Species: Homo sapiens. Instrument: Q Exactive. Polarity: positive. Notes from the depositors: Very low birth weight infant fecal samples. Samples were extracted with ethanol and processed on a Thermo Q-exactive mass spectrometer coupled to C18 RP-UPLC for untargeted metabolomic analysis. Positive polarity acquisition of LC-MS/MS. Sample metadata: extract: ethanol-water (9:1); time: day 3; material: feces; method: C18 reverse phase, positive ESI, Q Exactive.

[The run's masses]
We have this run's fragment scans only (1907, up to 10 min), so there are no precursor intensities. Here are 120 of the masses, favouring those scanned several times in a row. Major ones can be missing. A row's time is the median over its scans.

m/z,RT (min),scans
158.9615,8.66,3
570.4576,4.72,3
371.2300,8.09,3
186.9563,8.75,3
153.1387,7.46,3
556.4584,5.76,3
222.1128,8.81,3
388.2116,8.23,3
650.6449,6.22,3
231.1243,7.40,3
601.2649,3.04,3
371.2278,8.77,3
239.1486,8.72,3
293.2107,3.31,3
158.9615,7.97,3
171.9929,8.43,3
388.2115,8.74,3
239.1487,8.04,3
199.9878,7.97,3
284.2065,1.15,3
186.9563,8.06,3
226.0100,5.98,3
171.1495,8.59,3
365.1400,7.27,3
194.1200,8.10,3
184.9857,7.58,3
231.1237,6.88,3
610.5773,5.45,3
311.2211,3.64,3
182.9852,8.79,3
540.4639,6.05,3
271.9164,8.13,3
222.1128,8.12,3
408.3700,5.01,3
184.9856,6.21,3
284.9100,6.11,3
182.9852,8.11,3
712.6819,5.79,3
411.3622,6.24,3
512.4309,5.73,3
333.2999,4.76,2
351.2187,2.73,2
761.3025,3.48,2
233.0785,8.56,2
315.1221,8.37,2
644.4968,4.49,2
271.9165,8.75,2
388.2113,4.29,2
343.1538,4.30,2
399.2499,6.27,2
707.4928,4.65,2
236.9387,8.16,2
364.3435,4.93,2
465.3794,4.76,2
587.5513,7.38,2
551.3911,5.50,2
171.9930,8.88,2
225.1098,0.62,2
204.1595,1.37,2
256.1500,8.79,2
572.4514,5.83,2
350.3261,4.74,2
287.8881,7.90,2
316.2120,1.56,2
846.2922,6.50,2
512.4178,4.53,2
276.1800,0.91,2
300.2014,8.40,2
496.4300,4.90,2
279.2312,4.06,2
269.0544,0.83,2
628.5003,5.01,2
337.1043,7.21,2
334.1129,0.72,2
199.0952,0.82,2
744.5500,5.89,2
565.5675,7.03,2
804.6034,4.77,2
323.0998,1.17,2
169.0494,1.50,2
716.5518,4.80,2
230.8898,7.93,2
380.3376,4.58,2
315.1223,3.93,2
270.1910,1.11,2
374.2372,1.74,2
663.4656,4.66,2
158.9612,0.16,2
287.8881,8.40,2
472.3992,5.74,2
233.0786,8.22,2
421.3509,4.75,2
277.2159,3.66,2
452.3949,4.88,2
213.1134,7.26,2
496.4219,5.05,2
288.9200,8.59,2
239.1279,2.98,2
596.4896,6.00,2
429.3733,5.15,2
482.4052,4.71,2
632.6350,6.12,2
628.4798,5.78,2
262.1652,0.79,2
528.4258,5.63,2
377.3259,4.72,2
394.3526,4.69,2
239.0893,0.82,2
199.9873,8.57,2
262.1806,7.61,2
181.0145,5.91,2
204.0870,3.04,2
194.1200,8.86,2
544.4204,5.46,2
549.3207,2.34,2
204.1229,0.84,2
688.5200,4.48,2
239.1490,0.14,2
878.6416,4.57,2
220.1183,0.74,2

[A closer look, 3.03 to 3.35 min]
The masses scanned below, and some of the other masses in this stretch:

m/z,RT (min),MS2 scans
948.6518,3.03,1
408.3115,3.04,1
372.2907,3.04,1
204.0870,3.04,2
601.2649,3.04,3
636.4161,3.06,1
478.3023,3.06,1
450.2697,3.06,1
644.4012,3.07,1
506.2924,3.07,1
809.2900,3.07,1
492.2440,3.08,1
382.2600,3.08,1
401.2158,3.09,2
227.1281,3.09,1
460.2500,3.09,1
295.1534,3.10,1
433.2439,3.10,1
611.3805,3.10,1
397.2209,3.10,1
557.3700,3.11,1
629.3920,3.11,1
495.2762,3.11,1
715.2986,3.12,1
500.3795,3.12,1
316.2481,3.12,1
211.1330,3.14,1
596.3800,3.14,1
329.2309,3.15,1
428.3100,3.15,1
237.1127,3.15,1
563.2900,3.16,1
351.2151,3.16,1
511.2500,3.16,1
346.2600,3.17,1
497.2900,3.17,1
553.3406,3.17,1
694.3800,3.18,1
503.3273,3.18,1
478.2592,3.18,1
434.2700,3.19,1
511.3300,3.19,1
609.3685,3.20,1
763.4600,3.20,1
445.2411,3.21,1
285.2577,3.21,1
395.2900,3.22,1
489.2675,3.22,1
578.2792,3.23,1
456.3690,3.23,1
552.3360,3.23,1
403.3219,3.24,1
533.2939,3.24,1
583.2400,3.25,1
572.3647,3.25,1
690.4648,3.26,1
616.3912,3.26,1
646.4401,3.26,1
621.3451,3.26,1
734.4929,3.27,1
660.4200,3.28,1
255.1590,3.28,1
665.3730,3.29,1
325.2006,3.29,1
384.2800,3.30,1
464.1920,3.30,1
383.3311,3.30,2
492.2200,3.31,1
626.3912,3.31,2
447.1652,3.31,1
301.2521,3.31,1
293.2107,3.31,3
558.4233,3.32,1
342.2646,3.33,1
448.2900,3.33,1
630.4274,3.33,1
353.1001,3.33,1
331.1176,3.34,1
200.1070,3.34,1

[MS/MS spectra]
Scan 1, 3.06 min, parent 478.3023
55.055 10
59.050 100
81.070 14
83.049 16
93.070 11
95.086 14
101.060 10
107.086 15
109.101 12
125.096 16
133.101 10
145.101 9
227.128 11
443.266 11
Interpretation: C23H44NO9+; most likely C23H40O9 as [M+NH4]+. No structure assigned.
Peak assignments: 55.055 C4H7+; 59.050 C3H7O+; 81.070 C6H9+; 83.049 C5H7O+; 93.070 C7H9+; 95.086 C7H11+; 101.060 C5H9O2+; 107.086 C8H11+; 109.101 C8H13+; 125.096 C8H13O+; 133.101 C10H13+; 145.101 C11H13+; 227.128 C12H19O4+; 443.266 C23H39O8+

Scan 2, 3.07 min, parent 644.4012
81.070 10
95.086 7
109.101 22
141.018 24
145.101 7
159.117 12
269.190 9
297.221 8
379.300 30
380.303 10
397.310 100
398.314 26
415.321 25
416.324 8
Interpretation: C33H58NO11+; most likely C33H54O11 as [M+NH4]+. No structure assigned.

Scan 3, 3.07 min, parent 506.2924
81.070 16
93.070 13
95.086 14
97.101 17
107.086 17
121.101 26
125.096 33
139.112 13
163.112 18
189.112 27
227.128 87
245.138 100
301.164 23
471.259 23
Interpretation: Fragments with one fitting formula: 121.101 C9H13+, 107.086 C8H11+, 97.101 C7H13+, 95.086 C7H11+, 93.070 C7H9+, 81.070 C6H9+. Formula candidates: C28H44NO5S+ 0.32.

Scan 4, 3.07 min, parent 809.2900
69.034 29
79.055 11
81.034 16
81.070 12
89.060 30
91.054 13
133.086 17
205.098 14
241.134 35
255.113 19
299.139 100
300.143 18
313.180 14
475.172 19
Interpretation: Fragments with one fitting formula: 91.054 C7H7+, 89.060 C4H9O2+, 81.070 C6H9+, 79.055 C6H7+, 69.034 C4H5O+. Commonly read as 89.060 (polyethylene glycol unit), though other structures fit.

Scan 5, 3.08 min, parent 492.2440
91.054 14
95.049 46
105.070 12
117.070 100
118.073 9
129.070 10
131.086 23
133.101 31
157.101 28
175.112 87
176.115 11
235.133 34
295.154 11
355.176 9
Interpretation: C22H38NO11+; most likely C22H34O11 as [M+NH4]+. No structure assigned.
Peak assignments: 91.054 C7H7+; 95.049 C6H7O+; 105.070 C8H9+; 117.070 C9H9+; 129.070 C10H9+; 131.086 C10H11+; 133.101 C10H13+; 157.101 C12H13+; 175.112 C12H15O+; 235.133 C14H19O3+; 295.154 C16H23O5+; 355.176 C18H27O7+

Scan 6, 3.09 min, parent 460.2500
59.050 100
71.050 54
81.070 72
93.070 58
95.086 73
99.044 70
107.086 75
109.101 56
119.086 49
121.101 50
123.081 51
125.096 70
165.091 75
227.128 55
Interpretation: Fragments with one fitting formula: 121.101 C9H13+, 119.086 C9H11+, 109.101 C8H13+, 107.086 C8H11+, 95.086 C7H11+, 93.070 C7H9+, 81.070 C6H9+, 71.050 C4H7O+, 59.050 C3H7O+. Formula candidates: C29H34NO4+ 0.23.

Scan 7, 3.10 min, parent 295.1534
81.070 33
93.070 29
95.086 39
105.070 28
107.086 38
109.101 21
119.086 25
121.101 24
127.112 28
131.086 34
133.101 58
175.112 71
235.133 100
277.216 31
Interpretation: C16H23O5+; most likely C16H22O5 as [M+H]+. No structure assigned.
Structure candidates for C16H22O5 [M+H]+, most likely first: CC(=O)OCC1=C2CCCC(OC(C)=O)C2(C)CCC1=O, p=7%; CC(=O)OC1CCC(OC(C)=O)C2(C)CCC(=O)C(C)=C12, p=4%; something else, p=89%
Peak assignments: 81.070 C6H9+; 93.070 C7H9+; 95.086 C7H11+; 105.070 C8H9+; 107.086 C8H11+; 109.101 C8H13+; 119.086 C9H11+; 121.101 C9H13+; 127.112 C8H15O+; 131.086 C10H11+; 133.101 C10H13+; 175.112 C12H15O+; 235.133 C14H19O3+

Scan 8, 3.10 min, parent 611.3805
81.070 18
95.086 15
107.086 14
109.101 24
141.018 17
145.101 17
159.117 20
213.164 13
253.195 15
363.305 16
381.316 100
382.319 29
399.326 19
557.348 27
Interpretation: The ion is C33H55O10+. Class: Steroids and steroid derivatives.
Peak assignments: 81.070 C6H9+; 95.086 C7H11+; 107.086 C8H11+; 109.101 C8H13+; 141.018 C6H5O4+; 145.101 C11H13+; 159.117 C12H15+; 213.164 C16H21+; 253.195 C19H25+; 381.316 C27H41O+; 399.326 C27H43O2+; 557.348 C33H49O7+

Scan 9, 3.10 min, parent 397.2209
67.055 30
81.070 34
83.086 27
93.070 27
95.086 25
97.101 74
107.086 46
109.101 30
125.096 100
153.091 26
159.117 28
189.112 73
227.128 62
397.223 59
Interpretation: Fragments with one fitting formula: 159.117 C12H15+, 109.101 C8H13+, 107.086 C8H11+, 97.101 C7H13+, 95.086 C7H11+, 93.070 C7H9+, 83.086 C6H11+, 81.070 C6H9+, 67.055 C5H7+. Formula candidates: C21H33O7+ 0.36.

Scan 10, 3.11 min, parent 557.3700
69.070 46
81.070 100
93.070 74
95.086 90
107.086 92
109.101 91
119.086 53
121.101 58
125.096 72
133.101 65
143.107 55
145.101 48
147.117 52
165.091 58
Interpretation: C30H53O9+; most likely C30H52O9 as [M+H]+. No structure assigned.
Peak assignments: 69.070 C5H9+; 81.070 C6H9+; 93.070 C7H9+; 95.086 C7H11+; 107.086 C8H11+; 109.101 C8H13+; 119.086 C9H11+; 121.101 C9H13+; 125.096 C8H13O+; 133.101 C10H13+; 143.107 C8H15O2+; 145.101 C11H13+; 147.117 C11H15+; 165.091 C10H13O2+

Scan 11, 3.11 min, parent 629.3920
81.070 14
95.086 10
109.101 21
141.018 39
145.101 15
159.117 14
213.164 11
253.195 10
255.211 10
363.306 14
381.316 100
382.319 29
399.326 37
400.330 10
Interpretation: C33H57O11+; most likely C33H56O11 as [M+H]+. No structure assigned. Class: Steroids and steroid derivatives.
Peak assignments: 81.070 C6H9+; 95.086 C7H11+; 109.101 C8H13+; 141.018 C6H5O4+; 145.101 C11H13+; 159.117 C12H15+; 213.164 C16H21+; 253.195 C19H25+; 255.211 C19H27+; 399.326 C27H43O2+

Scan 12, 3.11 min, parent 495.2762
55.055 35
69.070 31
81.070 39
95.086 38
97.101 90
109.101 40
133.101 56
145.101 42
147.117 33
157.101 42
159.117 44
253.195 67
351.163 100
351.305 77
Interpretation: Formula candidates: C27H43O6S+ 0.50. If C27H43O6S+: fragment formulas: 351.305 C26H39+, 351.163 C19H27O4S+, 253.195 C19H25+, 159.117 C12H15+, 157.101 C12H13+, 147.117 C11H15+, 145.101 C11H13+, 133.101 C10H13+, 109.101 C8H13+, 97.101 C7H13+, 95.086 C7H11+, 81.070 C6H9+, 69.070 C5H9+, 55.055 C4H7+. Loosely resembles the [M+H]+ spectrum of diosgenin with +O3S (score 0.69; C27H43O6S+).

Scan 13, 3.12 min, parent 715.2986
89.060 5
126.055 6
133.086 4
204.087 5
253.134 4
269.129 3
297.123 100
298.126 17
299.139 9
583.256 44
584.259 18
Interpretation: C38H43N4O10+; most likely C38H42N4O10 as [M+H]+. No structure assigned. Class: Tetrapyrroles and derivatives.
Peak assignments: 126.055 C6H8NO2+; 204.087 C8H14NO5+; 297.123 C17H17N2O3+; 299.139 C17H19N2O3+; 583.256 C33H35N4O6+

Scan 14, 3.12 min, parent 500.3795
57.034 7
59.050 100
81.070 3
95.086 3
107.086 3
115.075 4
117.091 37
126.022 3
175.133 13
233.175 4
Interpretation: Tentatively PPG (8), CC(O)COC(C)COC(C)COC(C)COC(C)COC(C)COC(C)COC(C)CO (C24H50O9, [M+NH4]+).
Structure candidates for C24H50O9 [M+NH4]+, most likely first: PPG (8), CC(O)COC(C)COC(C)COC(C)COC(C)COC(C)COC(C)COC(C)CO, p=57%; CC(O)COC(C)COC(C)COC(C)COCC(C)OCC(C)OCC(C)OCC(C)O, p=8%; something else, p=35%
Peak assignments: 57.034 C3H5O+; 59.050 C3H7O+; 117.091 C6H13O2+; 175.133 C9H19O3+; 233.175 C12H25O4+

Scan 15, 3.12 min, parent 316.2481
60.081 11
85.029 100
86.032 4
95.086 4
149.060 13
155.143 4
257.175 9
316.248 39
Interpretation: Lipid CAR 10:0 (C17H33NO4, [M+H]+), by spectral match. (acylcarnitine).
Peak assignments: 60.081 C3H10N+; 85.029 C4H5O2+; 95.086 C7H11+; 155.143 C10H19O+; 257.175 C14H25O4+; 316.248 precursor

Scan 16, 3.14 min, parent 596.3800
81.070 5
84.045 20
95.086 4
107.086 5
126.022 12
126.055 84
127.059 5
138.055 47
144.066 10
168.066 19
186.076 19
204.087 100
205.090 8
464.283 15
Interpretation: Tentatively CC(=O)NC1C(OC2CC3C4CCC(C(C)CCC(=O)O)C4(C)CCC3C3(C)CCC(O)CC23)OC(CO)C(O)C1O or a related isomer (C32H53NO9, [M+H]+). Class: Steroids and steroid derivatives.
Structure candidates for C32H53NO9 [M+H]+, most likely first: CC(=O)NC1C(OC2CC3C4CCC(C(C)CCC(=O)O)C4(C)CCC3C3(C)CCC(O)CC23)OC(CO)C(O)C1O, p=11%; CC(=O)NC1C(OC2CCC3(C)C(C2)CC(O)C2C3CCC3(C)C(C(C)CCC(=O)O)CCC23)OC(CO)C(O)C1O, p=8%; CC(=O)NC1C(OC2CC3CC(O)CCC3(C)C3CCC4(C)C(C(C)CCC(=O)O)CCC4C23)OC(CO)C(O)C1O, p=5%; CC(=O)NC1C(OC2CCC3(C)C(CCC4C3CC(O)C3(C)C(C(C)CCC(=O)O)CCC43)C2)OC(CO)C(O)C1O, p=5%; CC(=O)NC1C(OC2CCC3(C)C(C2)C(O)CC2C4CCC(C(C)CCC(=O)O)C4(C)CCC23)OC(CO)C(O)C1O, p=4%; something else, p=67%
Peak assignments: 81.070 C6H9+; 84.045 C4H6NO+; 95.086 C7H11+; 107.086 C8H11+; 126.055 C6H8NO2+; 138.055 C7H8NO2+; 144.066 C6H10NO3+; 168.066 C8H10NO3+; 186.076 C8H12NO4+; 204.087 C8H14NO5+; 464.283 C22H42NO9+

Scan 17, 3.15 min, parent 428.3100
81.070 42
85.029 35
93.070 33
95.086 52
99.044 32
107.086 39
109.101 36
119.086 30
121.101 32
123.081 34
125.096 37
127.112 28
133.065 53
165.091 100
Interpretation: Fragments with one fitting formula: 121.101 C9H13+, 119.086 C9H11+, 109.101 C8H13+, 107.086 C8H11+, 95.086 C7H11+, 93.070 C7H9+, 85.029 C4H5O2+, 81.070 C6H9+.

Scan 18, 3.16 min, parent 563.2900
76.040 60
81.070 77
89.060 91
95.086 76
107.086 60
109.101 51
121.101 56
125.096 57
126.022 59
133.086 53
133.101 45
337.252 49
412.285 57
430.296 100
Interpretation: Fragments with one fitting formula: 133.101 C10H13+, 121.101 C9H13+, 109.101 C8H13+, 107.086 C8H11+, 95.086 C7H11+, 89.060 C4H9O2+, 81.070 C6H9+, 76.040 C2H6NO2+. Commonly read as 89.060 (polyethylene glycol unit), though other structures fit.

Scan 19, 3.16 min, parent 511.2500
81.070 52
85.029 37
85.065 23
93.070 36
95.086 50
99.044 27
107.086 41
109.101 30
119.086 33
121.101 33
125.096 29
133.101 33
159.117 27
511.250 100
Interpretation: C24H40NaO10+; most likely C24H40O10 as [M+Na]+. No structure assigned. Another ion of the same compound would help confirm this.
Peak assignments: 81.070 C6H9+; 85.029 C4H5O2+; 85.065 C5H9O+; 93.070 C7H9+; 95.086 C7H11+; 99.044 C5H7O2+; 107.086 C8H11+; 109.101 C8H13+; 119.086 C9H11+; 121.101 C9H13+; 125.096 C8H13O+; 133.101 C10H13+; 159.117 C12H15+; 511.250 precursor

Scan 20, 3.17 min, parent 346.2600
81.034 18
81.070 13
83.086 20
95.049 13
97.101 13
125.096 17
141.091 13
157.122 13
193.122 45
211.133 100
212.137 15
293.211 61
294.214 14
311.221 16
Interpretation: C18H36NO5+; most likely C18H32O5 as [M+NH4]+. No structure assigned.
Peak assignments: 81.034 C5H5O+; 81.070 C6H9+; 83.086 C6H11+; 95.049 C6H7O+; 97.101 C7H13+; 125.096 C8H13O+; 141.091 C8H13O2+; 157.122 C9H17O2+; 293.211 C18H29O3+; 311.221 C18H31O4+

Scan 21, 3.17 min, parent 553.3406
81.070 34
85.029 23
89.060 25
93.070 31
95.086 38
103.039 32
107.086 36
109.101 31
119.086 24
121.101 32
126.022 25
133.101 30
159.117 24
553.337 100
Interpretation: Best ion formula, uncertain: C30H50NO6S+. The selected precursor is its M+1 isotope peak.

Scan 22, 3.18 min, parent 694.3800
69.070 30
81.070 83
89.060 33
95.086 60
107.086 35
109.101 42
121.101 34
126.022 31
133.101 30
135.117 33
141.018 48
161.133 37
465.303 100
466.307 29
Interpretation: Fragments with one fitting formula: 161.133 C12H17+, 135.117 C10H15+, 133.101 C10H13+, 121.101 C9H13+, 109.101 C8H13+, 107.086 C8H11+, 95.086 C7H11+, 89.060 C4H9O2+, 81.070 C6H9+, 69.070 C5H9+. Commonly read as 89.060 (polyethylene glycol unit), though other structures fit.

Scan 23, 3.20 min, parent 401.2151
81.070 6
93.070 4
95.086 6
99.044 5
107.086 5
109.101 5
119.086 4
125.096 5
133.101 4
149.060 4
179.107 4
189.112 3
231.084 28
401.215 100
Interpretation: C18H34NaO8+; most likely C18H34O8 as [M+Na]+. No structure assigned.
Peak assignments: 81.070 C6H9+; 93.070 C7H9+; 95.086 C7H11+; 99.044 C5H7O2+; 107.086 C8H11+; 109.101 C8H13+; 119.086 C9H11+; 125.096 C8H13O+; 133.101 C10H13+; 149.060 C9H9O2+; 179.107 C11H15O2+; 189.112 C9H17O4+; 231.084 C8H16NaO6+; 401.215 precursor

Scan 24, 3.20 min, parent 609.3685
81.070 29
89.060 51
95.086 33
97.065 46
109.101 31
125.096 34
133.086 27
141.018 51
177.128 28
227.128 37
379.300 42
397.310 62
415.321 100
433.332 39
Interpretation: The ion is C33H53O10+.
Peak assignments: 81.070 C6H9+; 89.060 C4H9O2+; 95.086 C7H11+; 97.065 C6H9O+; 109.101 C8H13+; 125.096 C8H13O+; 133.086 C6H13O3+; 141.018 C6H5O4+; 177.128 C12H17O+; 227.128 C12H19O4+; 379.300 C27H39O+; 397.310 C27H41O2+; 415.321 C27H43O3+; 433.332 C27H45O4+

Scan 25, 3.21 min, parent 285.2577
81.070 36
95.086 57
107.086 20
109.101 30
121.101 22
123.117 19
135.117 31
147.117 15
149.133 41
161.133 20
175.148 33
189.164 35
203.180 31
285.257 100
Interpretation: The ion is C21H33+.
Structure candidates, most likely first: pregnanediol, CC(O)C1CCC2C3CCC4CC(O)CCC4(C)C3CCC12C as [M+H-2H2O]+, p=45%; 5alpha-pregnene-3beta-ol, C=CC1CCC2C3CCC4CC(O)CCC4(C)C3CCC12C as [M+H-H2O]+, p=4%; something else, p=51%
Peak assignments: 81.070 C6H9+; 95.086 C7H11+; 107.086 C8H11+; 109.101 C8H13+; 121.101 C9H13+; 123.117 C9H15+; 135.117 C10H15+; 147.117 C11H15+; 149.133 C11H17+; 161.133 C12H17+; 175.148 C13H19+; 189.164 C14H21+; 203.180 C15H23+; 285.257 precursor

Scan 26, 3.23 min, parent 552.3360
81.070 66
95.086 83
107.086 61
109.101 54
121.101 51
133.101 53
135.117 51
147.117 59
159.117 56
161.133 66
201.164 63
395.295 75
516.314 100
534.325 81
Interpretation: The ion is C30H50NO6S+. Class: Steroids and steroid derivatives.
Peak assignments: 81.070 C6H9+; 95.086 C7H11+; 107.086 C8H11+; 109.101 C8H13+; 121.101 C9H13+; 133.101 C10H13+; 135.117 C10H15+; 147.117 C11H15+; 159.117 C12H15+; 161.133 C12H17+; 201.164 C15H21+; 395.295 C27H39O2+; 516.314 C30H46NO4S+; 534.325 C30H48NO5S+

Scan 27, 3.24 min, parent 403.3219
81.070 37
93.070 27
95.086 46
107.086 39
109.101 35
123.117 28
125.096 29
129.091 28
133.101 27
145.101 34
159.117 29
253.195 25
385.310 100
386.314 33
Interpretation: The ion is C26H43O3+. Class: Steroids and steroid derivatives.
Peak assignments: 81.070 C6H9+; 93.070 C7H9+; 95.086 C7H11+; 107.086 C8H11+; 109.101 C8H13+; 123.117 C9H15+; 125.096 C8H13O+; 129.091 C7H13O2+; 133.101 C10H13+; 145.101 C11H13+; 159.117 C12H15+; 385.310 C26H41O2+

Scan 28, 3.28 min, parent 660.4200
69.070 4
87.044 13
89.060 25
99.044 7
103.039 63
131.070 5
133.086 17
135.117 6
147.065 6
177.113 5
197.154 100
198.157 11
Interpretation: C30H62NO14+; most likely C30H58O14 as [M+NH4]+. No structure assigned.
Peak assignments: 87.044 C4H7O2+; 89.060 C4H9O2+; 99.044 C5H7O2+; 103.039 C4H7O3+; 131.070 C6H11O3+; 133.086 C6H13O3+; 135.117 C10H15+; 147.065 C6H11O4+; 177.113 C8H17O4+; 197.154 C12H21O2+

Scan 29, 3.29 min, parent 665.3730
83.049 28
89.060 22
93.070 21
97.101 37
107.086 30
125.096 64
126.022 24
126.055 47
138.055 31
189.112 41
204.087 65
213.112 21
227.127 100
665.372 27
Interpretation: Elutes with scan 28, and the two masses fit one molecule, C30H58O14, as [M+NH4]+ there and [M+Na]+ here. That would make the ion C30H58NaO14+.
Peak assignments: 83.049 C5H7O+; 89.060 C4H9O2+; 93.070 C7H9+; 97.101 C7H13+; 107.086 C8H11+; 125.096 C8H13O+; 189.112 C9H17O4+; 213.112 C11H17O4+; 665.372 precursor

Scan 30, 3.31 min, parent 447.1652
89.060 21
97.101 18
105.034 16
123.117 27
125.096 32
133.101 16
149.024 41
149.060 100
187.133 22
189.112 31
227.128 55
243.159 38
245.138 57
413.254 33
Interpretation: The ion is C23H27O9+. Another ion of the same compound would help confirm this.
Peak assignments: 89.060 C4H9O2+; 97.101 C7H13+; 105.034 C7H5O+; 123.117 C9H15+; 125.096 C8H13O+; 133.101 C10H13+; 149.024 C8H5O3+; 149.060 C9H9O2+; 187.133 C10H19O3+; 189.112 C9H17O4+; 227.128 C12H19O4+; 245.138 C12H21O5+

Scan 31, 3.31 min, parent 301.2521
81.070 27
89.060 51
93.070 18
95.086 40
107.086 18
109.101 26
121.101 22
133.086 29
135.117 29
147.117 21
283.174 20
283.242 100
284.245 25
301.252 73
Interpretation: The ion is C21H33O+. Class: Steroids and steroid derivatives.
Structure candidates for C21H32O [M+H]+, most likely first: CC=C1CCC2C3CC=C4CC(O)CCC4(C)C3CCC12C, p=7%; 5alpha-Pregn-2-en-20-one, CC(=O)C1CCC2C3CCC4CC=CCC4(C)C3CCC12C, p=6%; CC=C1CCC2C3CC=C4CC(O)CCC4(C)C3CC(C)C12, p=6%; something else, p=81%
Peak assignments: 81.070 C6H9+; 93.070 C7H9+; 95.086 C7H11+; 107.086 C8H11+; 109.101 C8H13+; 121.101 C9H13+; 135.117 C10H15+; 147.117 C11H15+; 283.242 C21H31+; 301.252 precursor

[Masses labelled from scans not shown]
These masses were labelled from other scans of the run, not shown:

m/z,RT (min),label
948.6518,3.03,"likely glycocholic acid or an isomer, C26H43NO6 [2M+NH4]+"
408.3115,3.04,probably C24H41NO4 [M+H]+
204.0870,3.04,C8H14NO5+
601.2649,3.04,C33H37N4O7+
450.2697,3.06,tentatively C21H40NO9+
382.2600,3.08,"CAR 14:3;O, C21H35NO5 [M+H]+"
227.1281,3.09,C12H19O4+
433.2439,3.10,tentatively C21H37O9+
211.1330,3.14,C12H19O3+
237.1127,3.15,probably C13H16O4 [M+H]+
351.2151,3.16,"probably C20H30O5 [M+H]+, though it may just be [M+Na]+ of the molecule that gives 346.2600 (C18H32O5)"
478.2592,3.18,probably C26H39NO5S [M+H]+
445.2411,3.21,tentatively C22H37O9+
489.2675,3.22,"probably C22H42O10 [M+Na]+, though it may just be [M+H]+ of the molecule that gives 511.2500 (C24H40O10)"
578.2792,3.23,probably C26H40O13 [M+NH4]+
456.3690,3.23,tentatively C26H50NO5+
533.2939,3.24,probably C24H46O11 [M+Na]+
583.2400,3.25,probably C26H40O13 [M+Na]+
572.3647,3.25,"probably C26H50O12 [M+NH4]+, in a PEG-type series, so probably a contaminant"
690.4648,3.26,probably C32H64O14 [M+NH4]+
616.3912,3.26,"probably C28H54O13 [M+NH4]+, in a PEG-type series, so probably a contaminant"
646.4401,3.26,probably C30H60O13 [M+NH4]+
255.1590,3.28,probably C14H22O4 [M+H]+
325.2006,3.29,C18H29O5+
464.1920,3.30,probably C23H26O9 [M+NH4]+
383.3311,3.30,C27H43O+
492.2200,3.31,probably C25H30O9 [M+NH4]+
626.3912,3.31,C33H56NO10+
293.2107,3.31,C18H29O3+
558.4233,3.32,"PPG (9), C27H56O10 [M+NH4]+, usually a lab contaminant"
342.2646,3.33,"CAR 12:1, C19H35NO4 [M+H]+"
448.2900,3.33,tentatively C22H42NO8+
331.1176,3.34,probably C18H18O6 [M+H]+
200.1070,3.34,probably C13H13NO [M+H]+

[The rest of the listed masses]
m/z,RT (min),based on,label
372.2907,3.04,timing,probably [M+H-2H2O]+ of the molecule that gives 408.3115 (C24H41NO4)
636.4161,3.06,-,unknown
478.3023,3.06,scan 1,probably C23H40O9 [M+NH4]+
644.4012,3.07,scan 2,probably C33H54O11 [M+NH4]+
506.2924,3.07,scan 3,unknown
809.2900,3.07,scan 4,unknown
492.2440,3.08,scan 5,probably C22H34O11 [M+NH4]+
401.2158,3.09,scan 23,probably C18H34O8 [M+Na]+
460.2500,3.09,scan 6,unknown
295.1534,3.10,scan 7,probably C16H22O5 [M+H]+
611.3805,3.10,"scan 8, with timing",probably [M+H-H2O]+ of the molecule that gives 629.3920 (C33H56O11)
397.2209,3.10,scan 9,unknown
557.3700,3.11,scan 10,probably C30H52O9 [M+H]+
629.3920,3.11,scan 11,probably C33H56O11 [M+H]+
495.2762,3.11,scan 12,unknown
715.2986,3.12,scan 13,probably C38H42N4O10 [M+H]+
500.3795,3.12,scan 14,"tentatively PPG (8), C24H50O9 [M+NH4]+, usually a lab contaminant"
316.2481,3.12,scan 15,"putatively CAR 10:0, C17H33NO4 [M+H]+"
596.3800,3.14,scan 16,"tentatively CC(=O)NC1C(OC2CC3C4CCC(C(C)CCC(=O)O)C4(C)CCC3C3(C)CCC(O)CC23)OC(CO)C(O)C1O or an isomer, C32H53NO9 [M+H]+"
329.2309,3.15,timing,probably [M+H]+ of the molecule that gives 346.2600 (C18H32O5)
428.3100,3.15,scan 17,unknown
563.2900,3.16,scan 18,unknown
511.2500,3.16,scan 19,probably C24H40O10 [M+Na]+
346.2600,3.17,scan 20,probably C18H32O5 [M+NH4]+
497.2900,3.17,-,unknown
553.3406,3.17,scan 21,perhaps an isotope peak of C30H50NO6S+
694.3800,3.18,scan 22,unknown
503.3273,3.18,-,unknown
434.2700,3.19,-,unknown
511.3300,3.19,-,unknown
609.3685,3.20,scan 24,C33H53O10+
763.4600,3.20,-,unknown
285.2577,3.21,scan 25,C21H33+
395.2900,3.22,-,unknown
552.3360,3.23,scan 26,C30H50NO6S+
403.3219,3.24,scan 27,C26H43O3+
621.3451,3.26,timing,"probably [M+Na]+ of the molecule that gives 616.3912 (C28H54O13), in a PEG-type series, so probably a contaminant"
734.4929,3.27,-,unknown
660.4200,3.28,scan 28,"probably C30H58O14 [M+NH4]+, in a PEG-type series, so probably a contaminant"
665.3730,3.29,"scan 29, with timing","probably [M+Na]+ of the molecule that gives 660.4200 (C30H58O14), in a PEG-type series, so probably a contaminant"
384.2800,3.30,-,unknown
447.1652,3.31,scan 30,probably C23H27O9+
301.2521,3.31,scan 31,C21H33O+
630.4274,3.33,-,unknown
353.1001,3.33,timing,probably [M+Na]+ of the molecule that gives 331.1176 (C18H18O6)

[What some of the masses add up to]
- At 3.04 min, 2 masses probably come from one molecule, C24H41NO4: 408.3115 [M+H]+ and 372.2907 [M+H-2H2O]+.
- At 3.11 min, 2 masses probably come from one molecule, C33H56O11: 629.3920 [M+H]+ and 611.3805 [M+H-H2O]+.
- At 3.17 min, 2 masses probably come from one molecule, C18H32O5: 346.2600 [M+NH4]+ and 329.2309 [M+H]+.
- At 3.26 min, 2 masses probably come from one molecule, C28H54O13, in a PEG-type series, so probably a contaminant: 616.3912 [M+NH4]+ and 621.3451 [M+Na]+.
- At 3.28 min, 2 masses probably come from one molecule, C30H58O14, in a PEG-type series, so probably a contaminant: 660.4200 [M+NH4]+ and 665.3730 [M+Na]+.
- At 3.34 min, 2 masses probably come from one molecule, C18H18O6: 331.1176 [M+H]+ and 353.1001 [M+Na]+.